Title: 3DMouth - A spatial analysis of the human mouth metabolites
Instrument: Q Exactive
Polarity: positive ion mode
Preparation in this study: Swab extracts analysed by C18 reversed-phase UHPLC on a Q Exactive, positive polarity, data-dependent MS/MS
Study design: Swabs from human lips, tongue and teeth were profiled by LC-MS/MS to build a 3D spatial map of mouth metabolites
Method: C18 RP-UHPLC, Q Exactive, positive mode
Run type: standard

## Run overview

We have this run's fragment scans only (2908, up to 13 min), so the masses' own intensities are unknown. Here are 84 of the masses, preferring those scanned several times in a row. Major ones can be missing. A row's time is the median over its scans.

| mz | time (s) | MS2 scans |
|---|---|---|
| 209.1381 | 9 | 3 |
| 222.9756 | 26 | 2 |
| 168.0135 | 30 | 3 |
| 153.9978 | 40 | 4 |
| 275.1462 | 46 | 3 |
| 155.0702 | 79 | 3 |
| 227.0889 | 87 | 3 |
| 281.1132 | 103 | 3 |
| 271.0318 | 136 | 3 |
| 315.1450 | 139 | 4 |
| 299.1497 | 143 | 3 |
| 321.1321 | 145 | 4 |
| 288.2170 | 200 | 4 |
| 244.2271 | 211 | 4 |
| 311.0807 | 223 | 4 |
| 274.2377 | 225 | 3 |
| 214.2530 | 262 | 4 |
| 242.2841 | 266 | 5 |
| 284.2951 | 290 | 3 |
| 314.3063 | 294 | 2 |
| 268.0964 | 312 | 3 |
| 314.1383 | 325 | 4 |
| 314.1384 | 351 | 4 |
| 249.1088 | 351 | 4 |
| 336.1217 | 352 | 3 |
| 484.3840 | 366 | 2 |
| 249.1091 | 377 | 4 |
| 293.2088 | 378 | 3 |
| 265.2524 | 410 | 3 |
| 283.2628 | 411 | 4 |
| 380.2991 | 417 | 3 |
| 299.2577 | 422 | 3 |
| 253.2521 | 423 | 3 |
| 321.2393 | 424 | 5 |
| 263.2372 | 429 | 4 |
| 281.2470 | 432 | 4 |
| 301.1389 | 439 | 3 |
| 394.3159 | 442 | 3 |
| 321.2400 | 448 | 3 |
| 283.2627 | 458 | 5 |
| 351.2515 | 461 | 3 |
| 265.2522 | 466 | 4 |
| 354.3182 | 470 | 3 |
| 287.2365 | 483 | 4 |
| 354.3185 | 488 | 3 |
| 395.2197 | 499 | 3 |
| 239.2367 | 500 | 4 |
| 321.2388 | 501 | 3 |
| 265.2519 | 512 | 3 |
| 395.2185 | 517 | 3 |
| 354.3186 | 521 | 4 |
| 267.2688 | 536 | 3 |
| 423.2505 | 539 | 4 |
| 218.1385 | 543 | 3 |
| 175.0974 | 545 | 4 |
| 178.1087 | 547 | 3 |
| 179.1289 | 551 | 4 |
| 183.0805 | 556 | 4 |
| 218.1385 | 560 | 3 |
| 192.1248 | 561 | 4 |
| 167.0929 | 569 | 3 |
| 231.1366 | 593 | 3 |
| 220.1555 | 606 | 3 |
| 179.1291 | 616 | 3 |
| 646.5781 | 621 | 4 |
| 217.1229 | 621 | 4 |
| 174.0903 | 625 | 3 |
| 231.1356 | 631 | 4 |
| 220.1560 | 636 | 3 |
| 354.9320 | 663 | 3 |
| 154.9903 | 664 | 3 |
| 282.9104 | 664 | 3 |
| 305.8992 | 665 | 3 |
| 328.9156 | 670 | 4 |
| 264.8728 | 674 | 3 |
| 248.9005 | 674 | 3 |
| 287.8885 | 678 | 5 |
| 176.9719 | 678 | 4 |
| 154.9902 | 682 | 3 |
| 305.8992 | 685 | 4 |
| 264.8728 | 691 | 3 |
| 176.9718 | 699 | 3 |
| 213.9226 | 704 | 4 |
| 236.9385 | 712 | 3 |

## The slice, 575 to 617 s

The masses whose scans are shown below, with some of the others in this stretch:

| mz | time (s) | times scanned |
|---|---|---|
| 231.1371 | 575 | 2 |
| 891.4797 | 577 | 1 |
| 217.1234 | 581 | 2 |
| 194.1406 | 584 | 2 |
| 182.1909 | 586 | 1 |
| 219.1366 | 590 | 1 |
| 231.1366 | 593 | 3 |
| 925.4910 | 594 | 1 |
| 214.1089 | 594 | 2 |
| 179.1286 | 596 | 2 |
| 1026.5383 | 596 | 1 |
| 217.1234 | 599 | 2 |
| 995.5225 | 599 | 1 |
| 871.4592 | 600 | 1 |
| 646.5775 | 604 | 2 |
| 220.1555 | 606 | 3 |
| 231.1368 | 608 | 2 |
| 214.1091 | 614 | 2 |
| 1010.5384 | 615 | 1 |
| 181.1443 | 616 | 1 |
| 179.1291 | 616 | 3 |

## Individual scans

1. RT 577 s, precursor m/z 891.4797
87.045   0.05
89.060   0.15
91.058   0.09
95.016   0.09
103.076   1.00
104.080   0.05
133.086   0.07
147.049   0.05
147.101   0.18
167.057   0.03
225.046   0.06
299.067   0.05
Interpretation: Low-mass fragments fit 89.060 C4H9O2+, 87.045 C4H7O2+. No confident formula. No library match.

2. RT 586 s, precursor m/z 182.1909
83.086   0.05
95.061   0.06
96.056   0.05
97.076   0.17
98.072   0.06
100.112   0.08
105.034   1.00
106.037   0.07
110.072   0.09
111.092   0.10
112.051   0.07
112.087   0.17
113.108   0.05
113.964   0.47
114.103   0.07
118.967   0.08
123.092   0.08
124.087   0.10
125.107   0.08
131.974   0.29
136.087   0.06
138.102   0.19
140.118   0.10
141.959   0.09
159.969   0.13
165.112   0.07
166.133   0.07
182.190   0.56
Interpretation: Best ion formula, uncertain: C12H24N+. Much of the strong signal is not assigned to this ion.

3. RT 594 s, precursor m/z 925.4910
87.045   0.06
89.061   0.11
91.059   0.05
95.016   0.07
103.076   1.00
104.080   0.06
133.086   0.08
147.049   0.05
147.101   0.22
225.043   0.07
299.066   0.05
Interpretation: Low-mass fragments fit 89.061 C4H9O2+, 87.045 C4H7O2+. No confident formula. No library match.

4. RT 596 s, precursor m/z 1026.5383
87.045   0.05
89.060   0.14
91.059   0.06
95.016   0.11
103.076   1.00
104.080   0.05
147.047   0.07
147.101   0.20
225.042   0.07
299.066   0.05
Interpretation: Low-mass fragments fit 89.060 C4H9O2+, 87.045 C4H7O2+. No confident formula. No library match.

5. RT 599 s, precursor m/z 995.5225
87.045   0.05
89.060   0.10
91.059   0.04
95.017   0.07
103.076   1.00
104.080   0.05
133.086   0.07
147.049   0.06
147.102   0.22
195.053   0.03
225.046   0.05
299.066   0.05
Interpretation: Low-mass fragments fit 89.060 C4H9O2+, 87.045 C4H7O2+. No confident formula. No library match.

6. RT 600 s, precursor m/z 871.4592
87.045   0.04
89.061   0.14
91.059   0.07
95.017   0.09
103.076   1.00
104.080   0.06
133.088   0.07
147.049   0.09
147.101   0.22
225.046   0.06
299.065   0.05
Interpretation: Best ion formula, uncertain: C51H67O12+. Estimated probability 0.51.
Fragment ions:
  299.065 = C9H15O11+
  147.101 = C7H15O3+
  103.076 = C5H11O2+
  87.045 = C4H7O2+

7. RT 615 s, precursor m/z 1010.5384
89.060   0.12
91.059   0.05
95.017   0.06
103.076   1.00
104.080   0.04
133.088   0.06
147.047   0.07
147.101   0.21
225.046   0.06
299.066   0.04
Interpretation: Best ion formula, uncertain: C44H84NO24+. Estimated probability 0.51.
Fragment ions:
  147.101 = C7H15O3+
  133.088 = C6H13O3+
  103.076 = C5H11O2+
  89.060 = C4H9O2+

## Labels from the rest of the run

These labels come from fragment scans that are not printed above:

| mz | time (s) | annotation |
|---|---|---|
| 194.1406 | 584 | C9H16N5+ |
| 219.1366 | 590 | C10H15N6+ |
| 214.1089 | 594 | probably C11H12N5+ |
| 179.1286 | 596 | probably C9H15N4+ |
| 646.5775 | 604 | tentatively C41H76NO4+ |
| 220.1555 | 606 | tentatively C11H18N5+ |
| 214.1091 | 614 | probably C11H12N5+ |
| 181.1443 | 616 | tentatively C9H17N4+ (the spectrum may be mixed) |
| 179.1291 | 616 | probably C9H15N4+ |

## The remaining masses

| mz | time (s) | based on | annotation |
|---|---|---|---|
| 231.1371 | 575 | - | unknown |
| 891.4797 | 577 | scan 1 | unknown |
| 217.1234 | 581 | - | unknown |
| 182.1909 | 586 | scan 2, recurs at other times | tentatively C12H24N+ (the spectrum may be mixed) (perhaps background, or a peak's tail) |
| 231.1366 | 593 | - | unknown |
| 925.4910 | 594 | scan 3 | unknown |
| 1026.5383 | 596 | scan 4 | unknown |
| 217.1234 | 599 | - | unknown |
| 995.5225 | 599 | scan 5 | unknown |
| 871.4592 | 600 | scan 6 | tentatively C51H67O12+ |
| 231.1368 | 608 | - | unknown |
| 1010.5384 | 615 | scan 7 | tentatively C44H84NO24+ |